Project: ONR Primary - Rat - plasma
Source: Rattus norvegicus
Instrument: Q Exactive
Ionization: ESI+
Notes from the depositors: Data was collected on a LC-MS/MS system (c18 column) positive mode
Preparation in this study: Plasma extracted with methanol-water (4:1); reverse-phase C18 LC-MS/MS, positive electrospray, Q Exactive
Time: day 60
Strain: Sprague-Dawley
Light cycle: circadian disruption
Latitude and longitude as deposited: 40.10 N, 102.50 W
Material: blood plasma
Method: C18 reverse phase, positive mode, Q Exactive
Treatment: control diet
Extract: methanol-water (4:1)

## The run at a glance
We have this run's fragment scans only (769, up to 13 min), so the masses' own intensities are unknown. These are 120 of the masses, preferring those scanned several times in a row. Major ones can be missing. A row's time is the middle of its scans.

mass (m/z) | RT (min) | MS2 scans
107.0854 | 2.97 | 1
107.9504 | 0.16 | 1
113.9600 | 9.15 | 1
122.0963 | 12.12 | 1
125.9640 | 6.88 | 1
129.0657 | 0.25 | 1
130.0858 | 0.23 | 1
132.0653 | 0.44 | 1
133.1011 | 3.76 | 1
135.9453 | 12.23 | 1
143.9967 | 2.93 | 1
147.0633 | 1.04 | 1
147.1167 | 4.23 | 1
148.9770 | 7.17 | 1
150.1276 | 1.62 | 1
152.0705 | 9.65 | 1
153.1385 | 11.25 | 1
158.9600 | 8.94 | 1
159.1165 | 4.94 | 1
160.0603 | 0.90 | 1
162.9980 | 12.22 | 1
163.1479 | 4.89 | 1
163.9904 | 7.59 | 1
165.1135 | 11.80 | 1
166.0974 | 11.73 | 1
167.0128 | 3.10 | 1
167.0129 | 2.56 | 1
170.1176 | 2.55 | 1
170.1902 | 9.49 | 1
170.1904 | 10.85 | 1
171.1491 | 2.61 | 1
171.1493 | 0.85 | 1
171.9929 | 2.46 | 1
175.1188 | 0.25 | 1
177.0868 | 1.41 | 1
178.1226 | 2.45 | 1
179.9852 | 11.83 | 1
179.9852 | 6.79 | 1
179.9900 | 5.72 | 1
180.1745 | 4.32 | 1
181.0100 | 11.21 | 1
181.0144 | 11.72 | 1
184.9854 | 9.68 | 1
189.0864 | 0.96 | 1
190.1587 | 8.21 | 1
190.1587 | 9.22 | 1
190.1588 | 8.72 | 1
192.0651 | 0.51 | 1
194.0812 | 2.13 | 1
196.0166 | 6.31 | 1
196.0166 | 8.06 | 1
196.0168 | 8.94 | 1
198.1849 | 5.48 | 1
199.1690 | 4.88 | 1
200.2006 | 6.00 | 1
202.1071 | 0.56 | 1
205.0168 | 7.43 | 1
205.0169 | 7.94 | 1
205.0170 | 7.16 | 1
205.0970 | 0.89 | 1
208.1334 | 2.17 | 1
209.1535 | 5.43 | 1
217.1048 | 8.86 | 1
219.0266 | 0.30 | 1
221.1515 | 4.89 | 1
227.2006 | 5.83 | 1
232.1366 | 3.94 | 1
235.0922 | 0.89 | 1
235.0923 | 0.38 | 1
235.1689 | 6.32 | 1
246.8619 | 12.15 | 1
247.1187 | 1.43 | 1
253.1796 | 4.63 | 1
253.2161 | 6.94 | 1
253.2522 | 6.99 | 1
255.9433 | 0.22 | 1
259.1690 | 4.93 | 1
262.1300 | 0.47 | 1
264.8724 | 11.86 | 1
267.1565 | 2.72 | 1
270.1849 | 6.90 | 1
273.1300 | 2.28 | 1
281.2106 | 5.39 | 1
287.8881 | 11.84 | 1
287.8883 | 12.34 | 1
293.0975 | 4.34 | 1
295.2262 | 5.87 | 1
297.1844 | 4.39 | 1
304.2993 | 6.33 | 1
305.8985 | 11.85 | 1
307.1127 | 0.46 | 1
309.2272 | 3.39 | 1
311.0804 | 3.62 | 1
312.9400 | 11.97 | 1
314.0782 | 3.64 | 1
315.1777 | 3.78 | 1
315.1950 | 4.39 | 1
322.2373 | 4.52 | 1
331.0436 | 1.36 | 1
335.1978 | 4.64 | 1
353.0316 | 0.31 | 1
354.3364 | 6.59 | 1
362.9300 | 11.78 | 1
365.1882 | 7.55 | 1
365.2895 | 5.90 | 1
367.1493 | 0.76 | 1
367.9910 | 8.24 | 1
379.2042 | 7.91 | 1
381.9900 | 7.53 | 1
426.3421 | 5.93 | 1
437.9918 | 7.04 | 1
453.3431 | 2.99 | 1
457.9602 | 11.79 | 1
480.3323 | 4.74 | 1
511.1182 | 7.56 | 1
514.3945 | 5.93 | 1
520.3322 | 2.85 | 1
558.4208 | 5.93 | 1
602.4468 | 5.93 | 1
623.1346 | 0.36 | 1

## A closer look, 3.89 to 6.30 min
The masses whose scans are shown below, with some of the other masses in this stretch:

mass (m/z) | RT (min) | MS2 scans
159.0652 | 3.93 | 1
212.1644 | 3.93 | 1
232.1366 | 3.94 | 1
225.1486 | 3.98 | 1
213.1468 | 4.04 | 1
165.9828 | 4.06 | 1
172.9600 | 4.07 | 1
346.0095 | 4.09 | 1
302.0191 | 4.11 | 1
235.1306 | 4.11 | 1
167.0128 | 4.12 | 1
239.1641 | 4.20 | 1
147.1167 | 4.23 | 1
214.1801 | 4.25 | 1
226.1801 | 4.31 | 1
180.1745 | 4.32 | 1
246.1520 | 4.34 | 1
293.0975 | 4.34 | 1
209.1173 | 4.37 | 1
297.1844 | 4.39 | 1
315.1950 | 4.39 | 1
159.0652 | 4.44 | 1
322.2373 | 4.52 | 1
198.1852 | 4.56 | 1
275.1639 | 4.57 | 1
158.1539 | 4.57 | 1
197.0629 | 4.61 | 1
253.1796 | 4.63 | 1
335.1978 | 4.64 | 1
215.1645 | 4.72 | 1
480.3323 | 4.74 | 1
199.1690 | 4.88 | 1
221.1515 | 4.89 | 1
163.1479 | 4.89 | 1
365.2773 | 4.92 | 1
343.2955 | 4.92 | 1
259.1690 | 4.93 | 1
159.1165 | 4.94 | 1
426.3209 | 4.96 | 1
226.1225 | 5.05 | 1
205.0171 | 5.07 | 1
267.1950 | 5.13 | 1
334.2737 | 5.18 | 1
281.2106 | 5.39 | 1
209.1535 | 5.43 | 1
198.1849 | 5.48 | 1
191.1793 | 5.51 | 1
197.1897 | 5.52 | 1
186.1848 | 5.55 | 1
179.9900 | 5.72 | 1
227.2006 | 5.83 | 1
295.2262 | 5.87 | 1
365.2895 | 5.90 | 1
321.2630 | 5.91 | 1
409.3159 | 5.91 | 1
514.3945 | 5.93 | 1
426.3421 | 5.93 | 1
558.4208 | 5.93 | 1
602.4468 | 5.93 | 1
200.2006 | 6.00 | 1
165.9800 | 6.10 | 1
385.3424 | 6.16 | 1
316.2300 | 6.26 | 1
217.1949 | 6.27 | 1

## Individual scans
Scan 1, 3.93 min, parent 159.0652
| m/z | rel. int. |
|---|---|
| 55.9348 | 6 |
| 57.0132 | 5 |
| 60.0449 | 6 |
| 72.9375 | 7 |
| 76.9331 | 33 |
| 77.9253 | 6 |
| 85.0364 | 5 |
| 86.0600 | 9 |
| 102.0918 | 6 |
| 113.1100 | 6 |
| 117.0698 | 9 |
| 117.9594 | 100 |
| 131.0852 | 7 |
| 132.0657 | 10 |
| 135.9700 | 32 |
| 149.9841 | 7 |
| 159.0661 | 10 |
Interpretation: Best ion formula, uncertain: C7H11O4+. A better scan would help confirm this. Some main peaks are unassigned, so the spectrum may be mixed.

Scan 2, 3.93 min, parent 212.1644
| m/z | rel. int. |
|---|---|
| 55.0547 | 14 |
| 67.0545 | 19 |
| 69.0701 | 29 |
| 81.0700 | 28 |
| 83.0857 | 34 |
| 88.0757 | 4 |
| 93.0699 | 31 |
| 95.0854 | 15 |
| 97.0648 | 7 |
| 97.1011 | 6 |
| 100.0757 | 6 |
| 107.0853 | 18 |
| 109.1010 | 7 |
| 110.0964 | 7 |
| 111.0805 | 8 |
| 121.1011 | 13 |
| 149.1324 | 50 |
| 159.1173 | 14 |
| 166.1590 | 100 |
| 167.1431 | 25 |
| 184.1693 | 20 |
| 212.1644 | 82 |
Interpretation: Ion formula C12H22NO2+; adduct and structure open.
Peaks: 55.0547 C4H7+; 67.0545 C5H7+; 69.0701 C5H9+; 81.0700 C6H9+; 83.0857 C6H11+; 88.0757 C4H10NO+; 93.0699 C7H9+; 95.0854 C7H11+; 97.0648 C6H9O+; 97.1011 C7H13+; 100.0757 C5H10NO+; 107.0853 C8H11+; 109.1010 C8H13+; 110.0964 C7H12N+; 111.0805 C7H11O+; 121.1011 C9H13+ (loss of C3H9NO2); 149.1324 C11H17+ (loss of CH5NO2); 159.1173 C12H15+ (loss of 2 H2O + NH3); 166.1590 C11H20N+ (loss of CH2O2); 167.1431 C11H19O+ (loss of CH3NO); 184.1693 C11H22NO+ (loss of CO); 212.1644 C12H22NO2+ precursor

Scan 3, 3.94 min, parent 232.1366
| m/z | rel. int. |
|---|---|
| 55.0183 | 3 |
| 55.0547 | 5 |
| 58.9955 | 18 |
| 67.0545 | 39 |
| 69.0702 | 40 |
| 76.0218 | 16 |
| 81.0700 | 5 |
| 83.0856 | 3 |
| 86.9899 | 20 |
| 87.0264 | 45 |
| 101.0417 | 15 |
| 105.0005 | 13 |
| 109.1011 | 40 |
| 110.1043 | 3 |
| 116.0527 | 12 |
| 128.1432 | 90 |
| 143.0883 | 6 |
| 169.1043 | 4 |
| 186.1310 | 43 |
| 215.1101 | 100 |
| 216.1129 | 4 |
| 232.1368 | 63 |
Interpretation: Likely 2-heptyl-1,3-thiazolidine-4-carboxylic acid, CCCCCCCC1NC(C(=O)O)CS1 (C11H21NO2S, [M+H]+).
Peaks: 55.0547 C4H7+; 58.9955 C2H3S+; 67.0545 C5H7+; 69.0702 C5H9+; 76.0218 C2H6NS+; 81.0700 C6H9+; 86.9899 C3H3OS+; 87.0264 C4H7S+; 101.0417 C5H9S+; 105.0005 C3H5O2S+; 109.1011 C8H13+; 116.0527 C5H10NS+; 128.1432 C8H18N+; 143.0883 C8H15S+ (loss of C3H7NO2); 186.1310 C10H20NS+ (loss of CH2O2); 215.1101 C11H19O2S+ (loss of NH3); 232.1368 C11H22NO2S+ precursor
Structure candidates for C11H21NO2S [M+H]+, most likely first: 2-heptyl-1,3-thiazolidine-4-carboxylic acid, CCCCCCCC1NC(C(=O)O)CS1 71%; 2-heptan-3-yl-1,3-thiazolidine-4-carboxylic acid, CCCCC(CC)C1NC(C(=O)O)CS1 3%; none of these 26%

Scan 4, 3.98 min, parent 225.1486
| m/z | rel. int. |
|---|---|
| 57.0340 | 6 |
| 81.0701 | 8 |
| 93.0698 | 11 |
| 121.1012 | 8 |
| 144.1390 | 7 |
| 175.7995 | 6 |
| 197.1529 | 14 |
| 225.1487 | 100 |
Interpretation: Best ion formula, uncertain: C13H21O3+.
Peaks: 57.0340 C3H5O+; 81.0701 C6H9+; 93.0698 C7H9+; 121.1012 C9H13+; 197.1529 C12H21O2+ (loss of CO); 225.1487 C13H21O3+ precursor

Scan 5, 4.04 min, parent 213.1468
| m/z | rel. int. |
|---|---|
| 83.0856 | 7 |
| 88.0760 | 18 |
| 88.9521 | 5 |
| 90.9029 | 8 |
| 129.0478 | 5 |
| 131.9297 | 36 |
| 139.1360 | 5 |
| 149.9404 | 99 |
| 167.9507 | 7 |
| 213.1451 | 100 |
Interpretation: Reads as inorganic or metal-containing ion. A better scan would help confirm this.

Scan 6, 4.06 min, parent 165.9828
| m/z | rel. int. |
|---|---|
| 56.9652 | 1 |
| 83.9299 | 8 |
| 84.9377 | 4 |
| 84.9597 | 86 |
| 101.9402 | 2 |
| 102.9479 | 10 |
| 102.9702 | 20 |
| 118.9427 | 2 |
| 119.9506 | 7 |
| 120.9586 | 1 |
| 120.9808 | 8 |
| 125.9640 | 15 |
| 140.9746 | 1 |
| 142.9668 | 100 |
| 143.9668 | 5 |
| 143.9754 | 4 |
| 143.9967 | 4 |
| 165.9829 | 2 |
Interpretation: Reads as inorganic or metal-containing ion.

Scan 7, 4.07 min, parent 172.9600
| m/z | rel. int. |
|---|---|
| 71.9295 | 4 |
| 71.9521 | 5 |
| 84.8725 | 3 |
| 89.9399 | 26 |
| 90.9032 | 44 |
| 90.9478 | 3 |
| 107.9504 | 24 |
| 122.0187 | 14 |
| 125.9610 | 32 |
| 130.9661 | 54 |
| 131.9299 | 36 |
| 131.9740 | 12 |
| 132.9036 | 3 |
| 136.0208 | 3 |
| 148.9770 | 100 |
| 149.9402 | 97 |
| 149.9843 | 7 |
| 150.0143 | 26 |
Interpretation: Reads as inorganic or metal-containing ion.

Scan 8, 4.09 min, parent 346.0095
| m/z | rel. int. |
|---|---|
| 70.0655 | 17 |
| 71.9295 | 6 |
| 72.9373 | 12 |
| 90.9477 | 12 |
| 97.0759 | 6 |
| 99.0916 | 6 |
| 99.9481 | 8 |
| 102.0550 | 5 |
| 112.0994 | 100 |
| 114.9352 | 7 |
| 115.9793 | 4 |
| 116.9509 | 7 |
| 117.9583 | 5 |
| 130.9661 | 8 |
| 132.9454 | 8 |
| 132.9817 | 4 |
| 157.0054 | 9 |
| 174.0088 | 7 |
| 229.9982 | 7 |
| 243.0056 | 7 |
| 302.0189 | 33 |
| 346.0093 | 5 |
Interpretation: Likely iron adduct ion: FeC10H14N2O8+.

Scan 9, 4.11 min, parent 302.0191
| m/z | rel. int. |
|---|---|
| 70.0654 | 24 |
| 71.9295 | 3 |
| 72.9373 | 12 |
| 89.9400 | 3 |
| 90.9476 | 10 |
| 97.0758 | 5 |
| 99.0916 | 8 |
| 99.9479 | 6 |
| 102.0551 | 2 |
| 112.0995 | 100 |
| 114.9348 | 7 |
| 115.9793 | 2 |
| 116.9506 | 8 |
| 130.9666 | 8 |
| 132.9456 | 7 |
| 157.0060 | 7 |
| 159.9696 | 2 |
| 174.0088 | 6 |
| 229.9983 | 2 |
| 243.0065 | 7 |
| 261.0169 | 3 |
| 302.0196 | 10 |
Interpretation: Not annotated.

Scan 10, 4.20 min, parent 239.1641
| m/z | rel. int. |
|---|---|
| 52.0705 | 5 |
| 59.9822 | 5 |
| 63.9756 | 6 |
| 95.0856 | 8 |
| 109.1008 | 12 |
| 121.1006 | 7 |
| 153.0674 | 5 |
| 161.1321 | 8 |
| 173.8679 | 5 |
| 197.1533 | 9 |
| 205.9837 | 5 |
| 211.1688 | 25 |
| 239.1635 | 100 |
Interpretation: Ion formula C14H23O3+; adduct and structure open.
Peaks: 95.0856 C7H11+; 109.1008 C8H13+; 121.1006 C9H13+; 161.1321 C12H17+ (loss of C2H6O3); 197.1533 C12H21O2+ (loss of C2H2O); 211.1688 C13H23O2+ (loss of CO); 239.1635 C14H23O3+ precursor
Structure candidates for C14H22O3 [M+H]+, most likely first: geranyl acetoacetate, CC(=O)CC(=O)OCC=C(C)CCC=C(C)C 13%; 2-(5-formyl-2,6,6-trimethylcyclohexen-1-yl)ethyl acetate, CC(=O)OCCC1=C(C)CCC(C=O)C1(C)C 4%; CC(=O)OC(C)C12CC3C(CC1(C)O2)C3(C)C 4%; none of these 79%

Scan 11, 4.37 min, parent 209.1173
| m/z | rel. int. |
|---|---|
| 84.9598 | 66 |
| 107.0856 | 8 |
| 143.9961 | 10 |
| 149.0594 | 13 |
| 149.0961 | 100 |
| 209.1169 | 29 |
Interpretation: Ion formula C12H17O3+; adduct and structure open.
Peaks: 107.0856 C8H11+; 149.0594 C9H9O2+ (loss of C3H8O); 149.0961 C10H13O+ (loss of C2H4O2); 209.1169 C12H17O3+ precursor

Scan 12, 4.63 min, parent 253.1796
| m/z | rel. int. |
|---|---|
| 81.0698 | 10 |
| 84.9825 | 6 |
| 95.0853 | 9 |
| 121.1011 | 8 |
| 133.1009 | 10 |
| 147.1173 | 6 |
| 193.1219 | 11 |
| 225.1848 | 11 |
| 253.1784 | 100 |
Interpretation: C15H25O3+; most likely C15H24O3 as [M+H]+. No structure assigned.
Peaks: 81.0698 C6H9+; 95.0853 C7H11+; 121.1011 C9H13+; 133.1009 C10H13+; 147.1173 C11H15+; 193.1219 C12H17O2+ (loss of C3H8O); 225.1848 C14H25O2+ (loss of CO); 253.1784 C15H25O3+ precursor
Structure candidates for C15H24O3 [M+H]+, most likely first: CC(C)C12C=C3C(C)(O)CCC3(OO1)C(C)CC2 13%; none of these 87%

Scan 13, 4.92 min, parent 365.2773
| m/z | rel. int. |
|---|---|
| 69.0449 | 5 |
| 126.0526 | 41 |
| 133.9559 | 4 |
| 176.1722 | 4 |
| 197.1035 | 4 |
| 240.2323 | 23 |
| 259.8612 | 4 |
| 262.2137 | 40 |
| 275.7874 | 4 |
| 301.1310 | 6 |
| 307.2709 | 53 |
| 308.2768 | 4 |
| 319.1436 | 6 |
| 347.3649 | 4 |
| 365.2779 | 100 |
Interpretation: [M+Na]+ of C19H38N2O3: Lauramidopropyl betaine, CCCCCCCCCCCC(=O)NCCC[N+](C)(C)CC(=O)[O-], or an isomer much like it.
Peaks: 69.0449 C3H5N2+; 126.0526 C4H9NNaO2+; 240.2323 C15H30NO+; 262.2137 C15H29NNaO+; 307.2709 C17H36N2NaO+ (loss of C2H2O2); 365.2779 C19H38N2NaO3+ precursor

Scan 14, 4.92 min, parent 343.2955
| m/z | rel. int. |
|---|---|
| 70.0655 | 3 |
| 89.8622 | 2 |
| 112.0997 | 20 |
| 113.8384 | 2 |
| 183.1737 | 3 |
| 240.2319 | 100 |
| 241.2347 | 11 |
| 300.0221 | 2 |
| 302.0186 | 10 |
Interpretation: Elutes with scan 13, and the two masses fit one molecule, C19H38N2O3, as [M+Na]+ there and [M+H]+ here. So this ion is probably C19H39N2O3+.
Peaks: 240.2319 C15H30NO+

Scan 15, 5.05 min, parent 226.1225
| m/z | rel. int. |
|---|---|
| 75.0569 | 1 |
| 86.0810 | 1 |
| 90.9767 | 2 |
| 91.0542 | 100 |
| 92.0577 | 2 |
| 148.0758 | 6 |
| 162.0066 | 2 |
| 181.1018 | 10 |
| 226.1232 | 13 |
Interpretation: Ion formula C15H16NO+; adduct and structure open.
Peaks: 91.0542 C7H7+; 148.0758 C9H10NO+ (loss of C6H6); 181.1018 C14H13+ (loss of CH3NO); 226.1232 C15H16NO+ precursor

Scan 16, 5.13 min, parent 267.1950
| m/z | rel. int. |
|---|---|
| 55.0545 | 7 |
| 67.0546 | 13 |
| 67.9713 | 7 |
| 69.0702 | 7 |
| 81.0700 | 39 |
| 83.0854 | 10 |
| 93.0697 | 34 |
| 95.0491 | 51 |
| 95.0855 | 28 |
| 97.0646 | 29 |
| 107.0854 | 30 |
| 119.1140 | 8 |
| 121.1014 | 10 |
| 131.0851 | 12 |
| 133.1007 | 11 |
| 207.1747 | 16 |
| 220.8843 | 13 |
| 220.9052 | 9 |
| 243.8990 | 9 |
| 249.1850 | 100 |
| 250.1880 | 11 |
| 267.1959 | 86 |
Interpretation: Ion formula C16H27O3+; adduct and structure open.
Peaks: 55.0545 C4H7+; 67.0546 C5H7+; 69.0702 C5H9+; 81.0700 C6H9+; 83.0854 C6H11+; 93.0697 C7H9+; 95.0491 C6H7O+; 95.0855 C7H11+; 97.0646 C6H9O+; 107.0854 C8H11+; 121.1014 C9H13+; 131.0851 C10H11+; 133.1007 C10H13+; 207.1747 C14H23O+ (loss of C2H4O2); 249.1850 C16H25O2+ (loss of H2O); 267.1959 C16H27O3+ precursor

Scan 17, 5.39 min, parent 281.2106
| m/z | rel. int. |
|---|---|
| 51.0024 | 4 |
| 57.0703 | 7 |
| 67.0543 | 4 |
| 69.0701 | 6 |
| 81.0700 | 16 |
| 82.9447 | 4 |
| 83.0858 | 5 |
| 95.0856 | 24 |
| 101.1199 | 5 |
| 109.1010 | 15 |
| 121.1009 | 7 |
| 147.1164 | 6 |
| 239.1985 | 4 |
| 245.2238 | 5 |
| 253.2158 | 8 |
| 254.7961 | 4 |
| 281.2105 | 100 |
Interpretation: Ion formula C17H29O3+; adduct and structure open.
Peaks: 57.0703 C4H9+; 67.0543 C5H7+; 69.0701 C5H9+; 81.0700 C6H9+; 83.0858 C6H11+; 95.0856 C7H11+; 109.1010 C8H13+; 121.1009 C9H13+; 147.1164 C11H15+; 253.2158 C16H29O2+ (loss of CO); 281.2105 C17H29O3+ precursor

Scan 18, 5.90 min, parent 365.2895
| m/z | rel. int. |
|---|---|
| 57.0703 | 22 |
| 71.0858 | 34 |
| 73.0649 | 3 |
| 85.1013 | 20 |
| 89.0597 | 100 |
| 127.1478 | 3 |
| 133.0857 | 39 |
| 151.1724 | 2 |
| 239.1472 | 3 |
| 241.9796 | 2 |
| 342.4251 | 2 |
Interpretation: C19H41O6+; most likely C19H40O6 as [M+H]+. No structure assigned. Class: Organooxygen compounds.
Peaks: 57.0703 C4H9+; 71.0858 C5H11+; 85.1013 C6H13+; 89.0597 C4H9O2+; 133.0857 C6H13O3+

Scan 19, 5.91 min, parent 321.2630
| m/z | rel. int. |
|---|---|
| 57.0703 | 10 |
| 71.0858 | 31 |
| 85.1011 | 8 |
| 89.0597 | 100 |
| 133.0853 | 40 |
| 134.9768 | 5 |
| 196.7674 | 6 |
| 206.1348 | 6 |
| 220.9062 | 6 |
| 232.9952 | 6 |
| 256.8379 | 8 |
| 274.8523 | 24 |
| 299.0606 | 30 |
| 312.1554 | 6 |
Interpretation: C17H37O5+; most likely C17H36O5 as [M+H]+. No structure assigned. Class: Organooxygen compounds.
Peaks: 57.0703 C4H9+; 71.0858 C5H11+; 85.1011 C6H13+

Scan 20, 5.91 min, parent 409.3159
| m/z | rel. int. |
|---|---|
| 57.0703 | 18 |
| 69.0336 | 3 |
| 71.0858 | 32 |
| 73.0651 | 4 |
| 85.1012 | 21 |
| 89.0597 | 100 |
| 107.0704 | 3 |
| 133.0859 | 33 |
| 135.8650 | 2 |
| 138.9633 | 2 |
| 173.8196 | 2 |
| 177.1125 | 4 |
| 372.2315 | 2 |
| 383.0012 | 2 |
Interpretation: Ion formula C21H45O7+; adduct and structure open. Another ion of the same compound would help confirm this.
Peaks: 57.0703 C4H9+; 71.0858 C5H11+; 73.0651 C4H9O+; 85.1012 C6H13+; 89.0597 C4H9O2+; 133.0859 C6H13O3+; 177.1125 C8H17O4+

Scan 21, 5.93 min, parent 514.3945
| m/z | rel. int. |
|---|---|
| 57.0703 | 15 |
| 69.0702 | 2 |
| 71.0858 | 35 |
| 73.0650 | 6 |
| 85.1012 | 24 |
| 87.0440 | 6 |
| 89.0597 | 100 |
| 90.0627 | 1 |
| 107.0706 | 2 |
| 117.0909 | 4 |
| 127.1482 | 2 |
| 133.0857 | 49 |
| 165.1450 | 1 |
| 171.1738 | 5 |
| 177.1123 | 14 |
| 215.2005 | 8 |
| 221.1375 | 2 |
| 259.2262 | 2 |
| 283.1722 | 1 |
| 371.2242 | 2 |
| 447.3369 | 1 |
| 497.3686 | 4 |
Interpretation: C25H56NO9+; most likely C25H52O9 as [M+NH4]+. No structure assigned.
Peaks: 57.0703 C4H9+; 71.0858 C5H11+; 73.0650 C4H9O+; 85.1012 C6H13+; 87.0440 C4H7O2+; 89.0597 C4H9O2+; 117.0909 C6H13O2+; 133.0857 C6H13O3+; 171.1738 C11H23O+; 177.1123 C8H17O4+; 215.2005 C13H27O2+; 497.3686 C25H53O9+ (loss of NH3)
Structure candidates for C25H52O9 [M+NH4]+, most likely first: CCCCCCCCCOCCOCCOCCOCCOCCOCCOCCOCCO 46%; CC(C)CCCCCCOCCOCCOCCOCCOCCOCCOCCOCCO (in silico) 3%; none of these 51%

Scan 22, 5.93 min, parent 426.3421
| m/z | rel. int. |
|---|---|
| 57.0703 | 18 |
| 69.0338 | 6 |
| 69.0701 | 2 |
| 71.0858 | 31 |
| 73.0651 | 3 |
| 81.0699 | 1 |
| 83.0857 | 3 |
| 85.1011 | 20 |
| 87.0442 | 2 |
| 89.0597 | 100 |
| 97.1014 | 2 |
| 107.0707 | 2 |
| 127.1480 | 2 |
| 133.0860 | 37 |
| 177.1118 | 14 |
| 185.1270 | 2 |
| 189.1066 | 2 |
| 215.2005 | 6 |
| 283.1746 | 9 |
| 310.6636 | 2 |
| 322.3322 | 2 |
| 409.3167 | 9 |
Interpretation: [M+NH4]+ of C21H44O7; a weak lead is CCCCCCCCCOCCOCCOCCOCCOCCOCCO or something close to it.
Peaks: 57.0703 C4H9+; 69.0338 C4H5O+; 71.0858 C5H11+; 85.1011 C6H13+; 89.0597 C4H9O2+; 133.0860 C6H13O3+; 177.1118 C8H17O4+; 215.2005 C13H27O2+; 283.1746 C12H27O7+; 409.3167 C21H45O7+ (loss of NH3)
Structure candidates for C21H44O7 [M+NH4]+, most likely first: CCCCCCCCCOCCOCCOCCOCCOCCOCCO 37%; CC(C)CCCCCCOCCOCCOCCOCCOCCOCCO (in silico) 4%; none of these 59%

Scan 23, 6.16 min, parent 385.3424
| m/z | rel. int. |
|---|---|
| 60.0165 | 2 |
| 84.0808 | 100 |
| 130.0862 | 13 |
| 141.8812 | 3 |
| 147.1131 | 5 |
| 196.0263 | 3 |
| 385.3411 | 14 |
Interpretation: C22H45N2O3+; most likely C22H44N2O3 as [M+H]+. No structure assigned.
Peaks: 84.0808 C5H10N+; 130.0862 C6H12NO2+; 147.1131 C6H15N2O2+; 385.3411 C22H45N2O3+ precursor
Structure candidates for C22H44N2O3 [M+H]+, most likely first: 2-amino-6-(hexadecanoylamino)hexanoic acid, CCCCCCCCCCCCCCCC(=O)NCCCCC(N)C(=O)O 18%; Lys-C16:0, CCCCCCCCCCCCCCCC(=O)NC(CCCCN)C(=O)O 12%; none of these 70%

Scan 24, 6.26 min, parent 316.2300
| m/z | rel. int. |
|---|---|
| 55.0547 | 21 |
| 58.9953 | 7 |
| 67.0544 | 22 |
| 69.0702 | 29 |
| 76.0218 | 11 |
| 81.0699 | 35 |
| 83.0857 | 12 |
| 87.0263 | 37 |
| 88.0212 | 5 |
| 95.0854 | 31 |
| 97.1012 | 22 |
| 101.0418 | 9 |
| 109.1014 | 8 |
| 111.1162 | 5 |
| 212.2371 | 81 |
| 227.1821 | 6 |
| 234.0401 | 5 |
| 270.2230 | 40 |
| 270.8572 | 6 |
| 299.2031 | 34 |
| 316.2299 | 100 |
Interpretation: C17H34NO2S+; most likely C17H33NO2S as [M+H]+. No structure assigned.
Peaks: 55.0547 C4H7+; 58.9953 C2H3S+; 67.0544 C5H7+; 69.0702 C5H9+; 76.0218 C2H6NS+; 81.0699 C6H9+; 83.0857 C6H11+; 87.0263 C4H7S+; 88.0212 C3H6NS+; 95.0854 C7H11+; 97.1012 C7H13+; 101.0418 C5H9S+; 109.1014 C8H13+; 111.1162 C8H15+; 212.2371 C14H30N+; 227.1821 C14H27S+ (loss of C3H7NO2); 299.2031 C17H31O2S+ (loss of NH3); 316.2299 C17H34NO2S+ precursor
Structure candidates for C17H33NO2S [M+H]+, most likely first: 2-tridecyl-1,3-thiazolidine-4-carboxylic acid, CCCCCCCCCCCCCC1NC(C(=O)O)CS1 42%; none of these 58%

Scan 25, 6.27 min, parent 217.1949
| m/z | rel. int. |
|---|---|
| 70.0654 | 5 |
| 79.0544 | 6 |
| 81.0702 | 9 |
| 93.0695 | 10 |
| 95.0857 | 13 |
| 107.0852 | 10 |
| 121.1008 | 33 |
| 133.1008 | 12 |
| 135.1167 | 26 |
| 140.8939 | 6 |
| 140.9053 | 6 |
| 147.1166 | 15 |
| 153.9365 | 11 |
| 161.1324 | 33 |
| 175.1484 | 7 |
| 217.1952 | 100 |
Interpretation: Level 4: C16H25+.
Peaks: 79.0544 C6H7+; 81.0702 C6H9+; 93.0695 C7H9+; 95.0857 C7H11+; 107.0852 C8H11+; 121.1008 C9H13+ (loss of C7H12); 133.1008 C10H13+ (loss of C6H12); 135.1167 C10H15+ (loss of C6H10); 147.1166 C11H15+ (loss of C5H10); 161.1324 C12H17+ (loss of C4H8); 175.1484 C13H19+ (loss of C3H6); 217.1952 C16H25+ precursor

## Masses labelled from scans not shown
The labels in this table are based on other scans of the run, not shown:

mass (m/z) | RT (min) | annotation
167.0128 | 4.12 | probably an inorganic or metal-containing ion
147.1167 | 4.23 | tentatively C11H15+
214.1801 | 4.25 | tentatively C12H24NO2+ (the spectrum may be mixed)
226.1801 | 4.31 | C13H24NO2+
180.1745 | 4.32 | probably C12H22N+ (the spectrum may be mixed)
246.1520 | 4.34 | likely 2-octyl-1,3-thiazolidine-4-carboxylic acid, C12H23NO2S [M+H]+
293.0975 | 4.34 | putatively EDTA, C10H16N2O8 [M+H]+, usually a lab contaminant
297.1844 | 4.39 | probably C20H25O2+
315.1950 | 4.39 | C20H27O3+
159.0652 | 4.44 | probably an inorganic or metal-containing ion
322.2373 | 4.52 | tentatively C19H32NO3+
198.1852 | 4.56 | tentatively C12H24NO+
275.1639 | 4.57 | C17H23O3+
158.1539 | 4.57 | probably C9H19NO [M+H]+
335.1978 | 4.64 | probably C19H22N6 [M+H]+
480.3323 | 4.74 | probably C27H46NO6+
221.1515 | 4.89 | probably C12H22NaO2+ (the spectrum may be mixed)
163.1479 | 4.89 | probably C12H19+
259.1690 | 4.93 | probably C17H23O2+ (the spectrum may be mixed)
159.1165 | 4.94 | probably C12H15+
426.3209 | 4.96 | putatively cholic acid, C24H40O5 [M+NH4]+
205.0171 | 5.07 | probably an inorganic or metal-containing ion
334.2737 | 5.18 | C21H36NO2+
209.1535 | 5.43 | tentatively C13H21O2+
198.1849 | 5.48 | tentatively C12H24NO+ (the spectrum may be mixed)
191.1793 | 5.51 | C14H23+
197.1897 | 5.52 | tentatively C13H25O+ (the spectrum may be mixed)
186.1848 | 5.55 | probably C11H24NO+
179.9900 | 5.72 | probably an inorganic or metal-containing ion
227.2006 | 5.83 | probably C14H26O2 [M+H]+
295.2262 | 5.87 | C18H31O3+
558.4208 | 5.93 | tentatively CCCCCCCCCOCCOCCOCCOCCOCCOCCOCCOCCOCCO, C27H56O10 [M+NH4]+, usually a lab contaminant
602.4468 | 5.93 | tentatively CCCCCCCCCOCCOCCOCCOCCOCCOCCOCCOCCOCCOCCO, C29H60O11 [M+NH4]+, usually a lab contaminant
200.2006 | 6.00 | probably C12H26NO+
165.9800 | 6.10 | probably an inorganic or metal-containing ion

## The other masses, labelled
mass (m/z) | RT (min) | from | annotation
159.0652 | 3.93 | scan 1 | tentatively C7H11O4+ (the spectrum may be mixed)
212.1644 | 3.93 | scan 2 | C12H22NO2+
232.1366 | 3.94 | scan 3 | likely 2-heptyl-1,3-thiazolidine-4-carboxylic acid, C11H21NO2S [M+H]+
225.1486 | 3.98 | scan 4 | tentatively C13H21O3+
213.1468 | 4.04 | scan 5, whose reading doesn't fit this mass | not assigned
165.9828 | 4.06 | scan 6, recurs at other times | probably an inorganic or metal-containing ion (perhaps background, or a peak's tail)
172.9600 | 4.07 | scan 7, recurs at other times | probably an inorganic or metal-containing ion (perhaps background, or a peak's tail)
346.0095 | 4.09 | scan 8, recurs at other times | probably an iron adduct ion (perhaps background, or a peak's tail)
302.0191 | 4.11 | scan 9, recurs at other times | not assigned (perhaps background, or a peak's tail)
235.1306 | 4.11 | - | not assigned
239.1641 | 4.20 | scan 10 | C14H23O3+
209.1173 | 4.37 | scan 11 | C12H17O3+
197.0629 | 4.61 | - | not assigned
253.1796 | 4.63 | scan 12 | probably C15H24O3 [M+H]+
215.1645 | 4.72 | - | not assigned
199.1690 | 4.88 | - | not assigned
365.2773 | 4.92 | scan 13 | Lauramidopropyl betaine or an isomer, C19H38N2O3 [M+Na]+, usually a lab contaminant
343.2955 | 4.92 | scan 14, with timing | probably [M+H]+ of the molecule that gives 365.2773 (Lauramidopropyl betaine or an isomer), usually a lab contaminant
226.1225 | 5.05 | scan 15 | C15H16NO+
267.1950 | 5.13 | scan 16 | C16H27O3+
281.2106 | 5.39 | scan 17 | C17H29O3+
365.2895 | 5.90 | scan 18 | probably C19H40O6 [M+H]+
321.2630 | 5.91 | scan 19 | probably C17H36O5 [M+H]+
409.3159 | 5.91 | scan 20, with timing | probably [M+H]+ of the molecule that gives 426.3421 (tentatively CCCCCCCCCOCCOCCOCCOCCOCCOCCO or an isomer), usually a lab contaminant
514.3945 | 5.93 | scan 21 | probably C25H52O9 [M+NH4]+, in a PEG-type series, so probably a contaminant
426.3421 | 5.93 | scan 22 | tentatively CCCCCCCCCOCCOCCOCCOCCOCCOCCO or an isomer, C21H44O7 [M+NH4]+, usually a lab contaminant
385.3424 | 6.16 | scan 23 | probably C22H44N2O3 [M+H]+
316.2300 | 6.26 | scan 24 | probably C17H33NO2S [M+H]+
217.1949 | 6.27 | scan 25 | C16H25+

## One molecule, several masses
- At 4.92 min, 2 masses probably come from one molecule, Lauramidopropyl betaine or an isomer (C19H38N2O3), usually a lab contaminant: 365.2773 [M+Na]+ and 343.2955 [M+H]+.
- At 5.93 min, 2 masses probably come from one molecule, tentatively CCCCCCCCCOCCOCCOCCOCCOCCOCCO or an isomer (C21H44O7), usually a lab contaminant: 426.3421 [M+NH4]+ and 409.3159 [M+H]+.